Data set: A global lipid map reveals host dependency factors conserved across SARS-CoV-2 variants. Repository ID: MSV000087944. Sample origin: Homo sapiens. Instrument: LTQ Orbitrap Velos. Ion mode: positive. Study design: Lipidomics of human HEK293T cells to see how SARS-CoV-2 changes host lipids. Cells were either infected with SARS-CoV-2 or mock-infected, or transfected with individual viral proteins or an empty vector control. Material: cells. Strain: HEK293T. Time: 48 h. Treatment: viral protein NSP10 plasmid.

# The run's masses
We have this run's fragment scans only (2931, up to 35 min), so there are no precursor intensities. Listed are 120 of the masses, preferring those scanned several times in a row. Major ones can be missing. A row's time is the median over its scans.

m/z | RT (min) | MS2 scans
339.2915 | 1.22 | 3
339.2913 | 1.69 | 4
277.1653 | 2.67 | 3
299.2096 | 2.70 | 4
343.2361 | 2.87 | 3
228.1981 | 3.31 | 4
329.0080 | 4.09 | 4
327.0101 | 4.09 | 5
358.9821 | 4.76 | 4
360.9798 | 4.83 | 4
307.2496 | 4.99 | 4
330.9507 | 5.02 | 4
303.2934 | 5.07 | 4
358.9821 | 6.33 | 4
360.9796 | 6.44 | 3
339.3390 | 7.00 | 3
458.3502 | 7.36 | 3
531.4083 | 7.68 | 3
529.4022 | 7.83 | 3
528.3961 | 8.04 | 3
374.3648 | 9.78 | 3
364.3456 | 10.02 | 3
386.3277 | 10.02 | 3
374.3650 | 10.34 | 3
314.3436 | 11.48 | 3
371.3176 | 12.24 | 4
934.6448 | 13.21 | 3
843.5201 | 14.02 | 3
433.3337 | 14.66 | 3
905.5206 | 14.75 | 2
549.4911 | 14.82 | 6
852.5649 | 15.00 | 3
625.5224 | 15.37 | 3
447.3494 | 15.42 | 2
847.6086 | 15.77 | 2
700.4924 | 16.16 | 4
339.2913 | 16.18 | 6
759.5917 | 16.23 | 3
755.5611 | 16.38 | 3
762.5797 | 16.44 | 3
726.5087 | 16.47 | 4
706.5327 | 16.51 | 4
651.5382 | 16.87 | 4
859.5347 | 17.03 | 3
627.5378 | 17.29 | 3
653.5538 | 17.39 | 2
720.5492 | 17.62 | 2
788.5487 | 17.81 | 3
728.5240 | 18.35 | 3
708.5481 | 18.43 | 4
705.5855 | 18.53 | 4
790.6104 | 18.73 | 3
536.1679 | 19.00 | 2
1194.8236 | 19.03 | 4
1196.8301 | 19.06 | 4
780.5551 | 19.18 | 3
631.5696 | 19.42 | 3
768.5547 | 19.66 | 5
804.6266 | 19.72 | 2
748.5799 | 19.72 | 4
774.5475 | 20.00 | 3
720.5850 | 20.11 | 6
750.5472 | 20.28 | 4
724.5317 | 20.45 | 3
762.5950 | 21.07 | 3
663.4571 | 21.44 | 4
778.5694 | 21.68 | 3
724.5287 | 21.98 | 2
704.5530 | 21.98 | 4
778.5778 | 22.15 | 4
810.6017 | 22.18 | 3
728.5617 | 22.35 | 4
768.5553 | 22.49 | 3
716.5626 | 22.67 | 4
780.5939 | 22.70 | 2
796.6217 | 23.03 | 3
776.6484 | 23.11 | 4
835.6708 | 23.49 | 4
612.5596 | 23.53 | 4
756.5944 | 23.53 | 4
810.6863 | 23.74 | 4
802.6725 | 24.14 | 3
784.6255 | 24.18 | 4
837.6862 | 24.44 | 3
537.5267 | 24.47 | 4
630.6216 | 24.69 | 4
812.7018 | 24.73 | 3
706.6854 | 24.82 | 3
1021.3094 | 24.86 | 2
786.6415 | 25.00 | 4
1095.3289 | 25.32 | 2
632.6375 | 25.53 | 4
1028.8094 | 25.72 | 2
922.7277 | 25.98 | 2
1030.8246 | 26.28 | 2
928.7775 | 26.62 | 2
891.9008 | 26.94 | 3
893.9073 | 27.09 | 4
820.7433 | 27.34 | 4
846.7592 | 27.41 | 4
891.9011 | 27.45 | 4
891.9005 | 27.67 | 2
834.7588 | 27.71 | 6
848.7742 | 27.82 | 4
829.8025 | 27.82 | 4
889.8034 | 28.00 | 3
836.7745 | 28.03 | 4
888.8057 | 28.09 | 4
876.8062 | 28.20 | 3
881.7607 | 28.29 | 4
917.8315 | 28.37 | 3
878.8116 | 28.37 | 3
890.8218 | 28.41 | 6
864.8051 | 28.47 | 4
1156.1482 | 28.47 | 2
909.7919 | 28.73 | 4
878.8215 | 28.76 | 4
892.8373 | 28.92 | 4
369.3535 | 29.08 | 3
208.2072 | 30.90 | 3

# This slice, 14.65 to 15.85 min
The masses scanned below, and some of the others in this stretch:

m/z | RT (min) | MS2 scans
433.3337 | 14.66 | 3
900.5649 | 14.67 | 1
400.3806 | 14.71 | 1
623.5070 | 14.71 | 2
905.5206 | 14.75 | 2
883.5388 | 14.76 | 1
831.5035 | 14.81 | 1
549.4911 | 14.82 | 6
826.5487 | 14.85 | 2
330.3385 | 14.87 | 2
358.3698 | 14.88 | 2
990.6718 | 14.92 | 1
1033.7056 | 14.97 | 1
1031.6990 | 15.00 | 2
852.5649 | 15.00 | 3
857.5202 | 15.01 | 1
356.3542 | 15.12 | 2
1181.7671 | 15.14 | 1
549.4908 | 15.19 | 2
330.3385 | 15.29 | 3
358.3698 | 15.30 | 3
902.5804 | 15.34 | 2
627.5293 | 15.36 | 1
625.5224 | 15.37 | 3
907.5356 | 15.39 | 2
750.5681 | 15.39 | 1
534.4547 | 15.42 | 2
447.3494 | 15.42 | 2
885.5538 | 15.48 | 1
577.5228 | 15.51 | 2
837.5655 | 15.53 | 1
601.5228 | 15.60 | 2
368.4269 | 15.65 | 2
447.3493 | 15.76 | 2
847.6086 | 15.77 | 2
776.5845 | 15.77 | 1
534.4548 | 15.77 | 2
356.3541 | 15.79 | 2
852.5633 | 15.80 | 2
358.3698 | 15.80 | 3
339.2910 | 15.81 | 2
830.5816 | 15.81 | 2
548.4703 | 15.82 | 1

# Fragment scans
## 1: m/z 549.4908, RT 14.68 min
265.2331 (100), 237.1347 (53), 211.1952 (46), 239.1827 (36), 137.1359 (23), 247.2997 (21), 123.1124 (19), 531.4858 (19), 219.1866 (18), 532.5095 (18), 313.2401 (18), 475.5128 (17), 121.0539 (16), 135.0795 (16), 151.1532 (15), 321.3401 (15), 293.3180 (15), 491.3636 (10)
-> Best ion formula, uncertain: C35H65O4+. Much of the strong signal is not assigned to this ion.

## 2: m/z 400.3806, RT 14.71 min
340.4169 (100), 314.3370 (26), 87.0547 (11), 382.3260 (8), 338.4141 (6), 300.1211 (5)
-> Best ion formula, uncertain: C24H50NO3+. Much of the strong signal is not assigned to this ion.

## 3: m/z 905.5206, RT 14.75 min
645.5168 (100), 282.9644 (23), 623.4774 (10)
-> Lipid PI 38:6 (C47H79O13P, [M+Na]+); chains and positions are not fixed. A better scan would help confirm this. Confidence 0.91.

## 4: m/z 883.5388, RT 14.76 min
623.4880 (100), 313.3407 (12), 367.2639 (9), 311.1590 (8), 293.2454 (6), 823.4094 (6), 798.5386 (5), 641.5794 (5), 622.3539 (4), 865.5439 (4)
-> Elutes with scan 3, and together they fit one molecule, C47H79O13P, as [M+Na]+ there and [M+H]+ here. Likely the lipid PI 38:6 (C47H79O13P, [M+H]+). A better scan would help confirm this. Confidence 0.90.
Assigned peaks: 367.2639 C18H40O5P+; 623.4880 C44H63O2+

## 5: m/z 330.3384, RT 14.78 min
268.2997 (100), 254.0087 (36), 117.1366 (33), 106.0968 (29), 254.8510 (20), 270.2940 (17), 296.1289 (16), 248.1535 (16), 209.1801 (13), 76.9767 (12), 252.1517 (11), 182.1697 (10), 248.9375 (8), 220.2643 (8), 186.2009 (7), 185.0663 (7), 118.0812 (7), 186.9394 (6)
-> Best ion formula, uncertain: C20H44NO2+. Much of the strong signal is not assigned to this ion.

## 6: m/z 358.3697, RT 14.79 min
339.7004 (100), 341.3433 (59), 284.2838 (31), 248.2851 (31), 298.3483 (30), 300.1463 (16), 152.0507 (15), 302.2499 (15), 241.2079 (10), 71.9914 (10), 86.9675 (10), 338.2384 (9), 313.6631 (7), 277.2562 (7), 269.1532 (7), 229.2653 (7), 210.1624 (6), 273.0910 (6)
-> Ion formula C22H48NO2+; adduct and structure open. Much of the strong signal is not assigned to this ion.

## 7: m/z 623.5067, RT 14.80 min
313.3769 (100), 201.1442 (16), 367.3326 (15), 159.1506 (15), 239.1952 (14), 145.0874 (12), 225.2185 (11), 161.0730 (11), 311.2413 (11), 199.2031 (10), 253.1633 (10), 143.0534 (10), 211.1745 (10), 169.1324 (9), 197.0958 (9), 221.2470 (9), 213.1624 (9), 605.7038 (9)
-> Ion formula C41H67O4+; adduct and structure open. A better scan would help confirm this. Much of the strong signal is not assigned to this ion.

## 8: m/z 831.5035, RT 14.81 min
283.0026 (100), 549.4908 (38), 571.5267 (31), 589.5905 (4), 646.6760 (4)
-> A weak lead: PI 32:1, C41H77O13P, [M+Na]+. Confidence 0.56.
Assigned peaks: 549.4908 C35H65O4+

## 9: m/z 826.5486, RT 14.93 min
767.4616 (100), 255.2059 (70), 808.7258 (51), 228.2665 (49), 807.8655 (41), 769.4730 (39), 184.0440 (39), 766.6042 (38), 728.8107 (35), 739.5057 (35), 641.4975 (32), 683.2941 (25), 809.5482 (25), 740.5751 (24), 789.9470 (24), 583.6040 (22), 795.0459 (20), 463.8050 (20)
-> Elutes with scan 8, and together they fit one molecule, C41H77O13P, as [M+Na]+ there and [M+NH4]+ here. That would make the ion C41H81NO13P+.

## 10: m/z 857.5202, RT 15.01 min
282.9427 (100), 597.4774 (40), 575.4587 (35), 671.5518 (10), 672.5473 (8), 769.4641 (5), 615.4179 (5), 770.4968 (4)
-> Best ion formula, uncertain: C43H79NaO13P+. A better scan would help confirm this. Much of the strong signal is not assigned to this ion.

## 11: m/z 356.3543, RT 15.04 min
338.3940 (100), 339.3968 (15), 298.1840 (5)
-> Ion formula C22H46NO2+; adduct and structure open. Much of the strong signal is not assigned to this ion.

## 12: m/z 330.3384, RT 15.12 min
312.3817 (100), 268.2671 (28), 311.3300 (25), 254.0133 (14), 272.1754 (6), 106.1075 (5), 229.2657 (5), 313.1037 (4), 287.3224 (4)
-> Best ion formula, uncertain: C20H44NO2+. Much of the strong signal is not assigned to this ion.

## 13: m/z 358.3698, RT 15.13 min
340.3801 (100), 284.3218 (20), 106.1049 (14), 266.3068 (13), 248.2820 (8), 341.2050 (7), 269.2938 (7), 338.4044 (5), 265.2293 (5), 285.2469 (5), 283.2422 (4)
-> Best ion formula, uncertain: C22H48NO2+.

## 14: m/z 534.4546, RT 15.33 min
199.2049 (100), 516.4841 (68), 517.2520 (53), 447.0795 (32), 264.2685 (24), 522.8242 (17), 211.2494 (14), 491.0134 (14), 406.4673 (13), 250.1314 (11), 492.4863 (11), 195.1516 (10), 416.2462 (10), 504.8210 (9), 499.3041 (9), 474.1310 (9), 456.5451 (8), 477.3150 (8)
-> Best ion formula, uncertain: C33H60NO4+. Much of the strong signal is not assigned to this ion.

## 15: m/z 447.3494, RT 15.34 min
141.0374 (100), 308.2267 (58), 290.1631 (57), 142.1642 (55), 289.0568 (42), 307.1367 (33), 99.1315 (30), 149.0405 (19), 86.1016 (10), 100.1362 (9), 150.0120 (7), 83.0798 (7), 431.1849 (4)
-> Best ion formula, uncertain: C28H47O4+. A better scan would help confirm this. Much of the strong signal is not assigned to this ion.

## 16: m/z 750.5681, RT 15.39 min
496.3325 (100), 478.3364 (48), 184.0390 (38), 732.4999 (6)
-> Best ion formula, uncertain: C40H81NO9P+. A better scan would help confirm this. Much of the strong signal is not assigned to this ion.

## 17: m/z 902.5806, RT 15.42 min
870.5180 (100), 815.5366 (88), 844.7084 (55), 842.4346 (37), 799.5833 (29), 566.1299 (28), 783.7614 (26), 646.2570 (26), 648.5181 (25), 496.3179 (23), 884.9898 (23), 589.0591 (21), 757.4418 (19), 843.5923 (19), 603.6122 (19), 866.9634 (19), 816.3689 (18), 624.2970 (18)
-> Best ion formula, uncertain: C47H85NO13P+.

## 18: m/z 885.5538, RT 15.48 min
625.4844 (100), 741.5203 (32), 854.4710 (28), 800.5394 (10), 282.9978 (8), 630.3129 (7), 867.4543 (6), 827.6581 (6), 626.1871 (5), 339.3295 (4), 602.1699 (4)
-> Likely the lipid PI 38:5 (C47H81O13P, [M+H]+). A better scan would help confirm this. Confidence 0.75.

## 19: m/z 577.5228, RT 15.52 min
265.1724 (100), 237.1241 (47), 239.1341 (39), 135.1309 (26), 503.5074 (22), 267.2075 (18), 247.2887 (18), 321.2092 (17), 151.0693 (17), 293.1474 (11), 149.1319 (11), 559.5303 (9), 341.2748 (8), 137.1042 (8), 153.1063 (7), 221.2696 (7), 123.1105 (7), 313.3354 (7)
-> Ion formula C37H69O4+; adduct and structure open. A better scan would help confirm this. Much of the strong signal is not assigned to this ion.

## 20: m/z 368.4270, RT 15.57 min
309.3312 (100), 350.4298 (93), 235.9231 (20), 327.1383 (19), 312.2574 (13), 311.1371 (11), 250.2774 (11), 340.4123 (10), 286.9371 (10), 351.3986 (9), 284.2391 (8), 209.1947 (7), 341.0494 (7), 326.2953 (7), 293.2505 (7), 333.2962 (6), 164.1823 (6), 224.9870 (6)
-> Best ion formula, uncertain: C25H54N+. Much of the strong signal is not assigned to this ion.

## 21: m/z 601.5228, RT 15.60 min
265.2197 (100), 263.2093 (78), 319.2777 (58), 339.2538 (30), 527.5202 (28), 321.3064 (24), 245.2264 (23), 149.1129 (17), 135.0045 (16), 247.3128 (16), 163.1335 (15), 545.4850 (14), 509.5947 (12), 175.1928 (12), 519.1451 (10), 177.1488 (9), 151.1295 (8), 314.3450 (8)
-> Best ion formula, uncertain: C39H69O4+. A better scan would help confirm this. Much of the strong signal is not assigned to this ion.

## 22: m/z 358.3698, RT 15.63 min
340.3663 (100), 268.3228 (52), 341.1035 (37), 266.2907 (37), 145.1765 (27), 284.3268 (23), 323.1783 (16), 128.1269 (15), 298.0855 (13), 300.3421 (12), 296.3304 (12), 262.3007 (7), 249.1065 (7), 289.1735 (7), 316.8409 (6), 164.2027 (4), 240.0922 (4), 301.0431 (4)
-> Best ion formula, uncertain: C22H48NO2+.

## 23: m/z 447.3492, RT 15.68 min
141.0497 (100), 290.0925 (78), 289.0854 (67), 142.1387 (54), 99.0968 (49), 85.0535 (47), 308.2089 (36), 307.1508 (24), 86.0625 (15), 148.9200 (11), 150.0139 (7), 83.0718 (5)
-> Best ion formula, uncertain: C28H47O4+. A better scan would help confirm this. Much of the strong signal is not assigned to this ion.

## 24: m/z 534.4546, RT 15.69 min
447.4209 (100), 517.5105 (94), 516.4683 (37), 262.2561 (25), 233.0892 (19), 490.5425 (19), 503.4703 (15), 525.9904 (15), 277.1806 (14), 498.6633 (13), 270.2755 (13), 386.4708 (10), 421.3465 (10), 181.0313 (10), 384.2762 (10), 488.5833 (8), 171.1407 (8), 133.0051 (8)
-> Best ion formula, uncertain: C33H60NO4+. Much of the strong signal is not assigned to this ion.

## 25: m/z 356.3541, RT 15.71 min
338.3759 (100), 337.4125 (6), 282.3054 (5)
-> Ion formula C22H46NO2+; adduct and structure open. Much of the strong signal is not assigned to this ion.

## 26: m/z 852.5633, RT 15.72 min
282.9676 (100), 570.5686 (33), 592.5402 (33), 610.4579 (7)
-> Best ion formula, uncertain: C43H83NO13P+. A better scan would help confirm this.

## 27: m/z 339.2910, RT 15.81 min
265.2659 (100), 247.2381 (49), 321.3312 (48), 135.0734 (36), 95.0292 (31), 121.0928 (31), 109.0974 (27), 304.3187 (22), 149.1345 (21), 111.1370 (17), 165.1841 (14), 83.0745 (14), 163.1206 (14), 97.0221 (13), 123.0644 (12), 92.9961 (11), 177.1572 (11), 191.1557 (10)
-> Ion formula C21H39O3+; adduct and structure open. A better scan would help confirm this. Much of the strong signal is not assigned to this ion.

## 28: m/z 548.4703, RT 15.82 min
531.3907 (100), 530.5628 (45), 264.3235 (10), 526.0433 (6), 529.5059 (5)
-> Best ion formula, uncertain: C34H62NO4+. A better scan would help confirm this. Much of the strong signal is not assigned to this ion.

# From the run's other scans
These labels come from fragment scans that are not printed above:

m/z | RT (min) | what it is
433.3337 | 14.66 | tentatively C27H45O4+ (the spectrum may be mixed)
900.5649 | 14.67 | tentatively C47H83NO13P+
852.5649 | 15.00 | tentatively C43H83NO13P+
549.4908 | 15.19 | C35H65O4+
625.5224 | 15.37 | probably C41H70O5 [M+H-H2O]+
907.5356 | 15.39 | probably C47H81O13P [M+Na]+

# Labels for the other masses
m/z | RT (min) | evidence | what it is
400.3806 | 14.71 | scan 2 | tentatively C24H50NO3+ (the spectrum may be mixed)
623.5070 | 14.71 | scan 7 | probably C41H67O4+ (the spectrum may be mixed)
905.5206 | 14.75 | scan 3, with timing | probably [M+Na]+ of the molecule that gives 883.5388 (likely PI 38:6)
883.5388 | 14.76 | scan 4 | likely PI 38:6, C47H79O13P [M+H]+
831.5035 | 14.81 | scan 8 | tentatively PI 32:1, C41H77O13P [M+Na]+
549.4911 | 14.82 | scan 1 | tentatively C35H65O4+ (the spectrum may be mixed)
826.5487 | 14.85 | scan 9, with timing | probably [M+NH4]+ of the molecule that gives 831.5035 (tentatively PI 32:1)
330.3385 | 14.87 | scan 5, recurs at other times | tentatively C20H44NO2+ (the spectrum may be mixed) (perhaps background, or a peak's tail)
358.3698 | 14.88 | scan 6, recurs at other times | probably C22H48NO2+ (the spectrum may be mixed) (perhaps background, or a peak's tail)
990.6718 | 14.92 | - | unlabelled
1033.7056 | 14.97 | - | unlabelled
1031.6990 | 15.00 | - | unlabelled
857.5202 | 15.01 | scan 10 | tentatively C43H79NaO13P+ (the spectrum may be mixed)
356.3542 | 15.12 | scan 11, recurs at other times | probably C22H46NO2+ (the spectrum may be mixed) (perhaps background, or a peak's tail)
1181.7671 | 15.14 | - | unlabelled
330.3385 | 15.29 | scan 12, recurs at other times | tentatively C20H44NO2+ (the spectrum may be mixed) (perhaps background, or a peak's tail)
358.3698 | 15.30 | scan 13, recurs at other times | tentatively C22H48NO2+ (perhaps background, or a peak's tail)
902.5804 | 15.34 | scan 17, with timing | probably [M+NH4]+ of the molecule that gives 907.5356 (C47H81O13P)
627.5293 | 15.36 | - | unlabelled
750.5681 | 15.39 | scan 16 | tentatively C40H81NO9P+ (the spectrum may be mixed)
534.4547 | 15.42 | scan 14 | tentatively C33H60NO4+ (the spectrum may be mixed)
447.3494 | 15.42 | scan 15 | tentatively C28H47O4+ (the spectrum may be mixed)
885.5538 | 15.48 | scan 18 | likely PI 38:5, C47H81O13P [M+H]+
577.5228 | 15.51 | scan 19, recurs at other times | probably C37H69O4+ (the spectrum may be mixed) (perhaps background, or a peak's tail)
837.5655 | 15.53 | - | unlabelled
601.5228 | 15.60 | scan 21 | tentatively C39H69O4+ (the spectrum may be mixed)
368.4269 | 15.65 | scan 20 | tentatively C25H54N+ (the spectrum may be mixed)
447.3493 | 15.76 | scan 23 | tentatively C28H47O4+ (the spectrum may be mixed)
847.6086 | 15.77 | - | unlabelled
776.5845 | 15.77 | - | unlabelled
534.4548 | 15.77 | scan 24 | tentatively C33H60NO4+ (the spectrum may be mixed)
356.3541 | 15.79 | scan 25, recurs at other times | probably C22H46NO2+ (the spectrum may be mixed) (perhaps background, or a peak's tail)
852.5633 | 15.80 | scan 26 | tentatively C43H83NO13P+
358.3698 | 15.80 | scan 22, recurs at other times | tentatively C22H48NO2+ (perhaps background, or a peak's tail)
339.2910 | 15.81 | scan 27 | probably C21H39O3+ (the spectrum may be mixed)
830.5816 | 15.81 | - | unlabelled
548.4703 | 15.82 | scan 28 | tentatively C34H62NO4+ (the spectrum may be mixed)

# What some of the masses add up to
- At 14.76 min, 2 masses probably come from one molecule, likely PI 38:6 (C47H79O13P): 883.5388 [M+H]+ and 905.5206 [M+Na]+.
- At 14.81 min, 2 masses probably come from one molecule, tentatively PI 32:1 (C41H77O13P): 831.5035 [M+Na]+ and 826.5487 [M+NH4]+.
- At 15.39 min, 2 masses probably come from one molecule, C47H81O13P: 907.5356 [M+Na]+ and 902.5804 [M+NH4]+.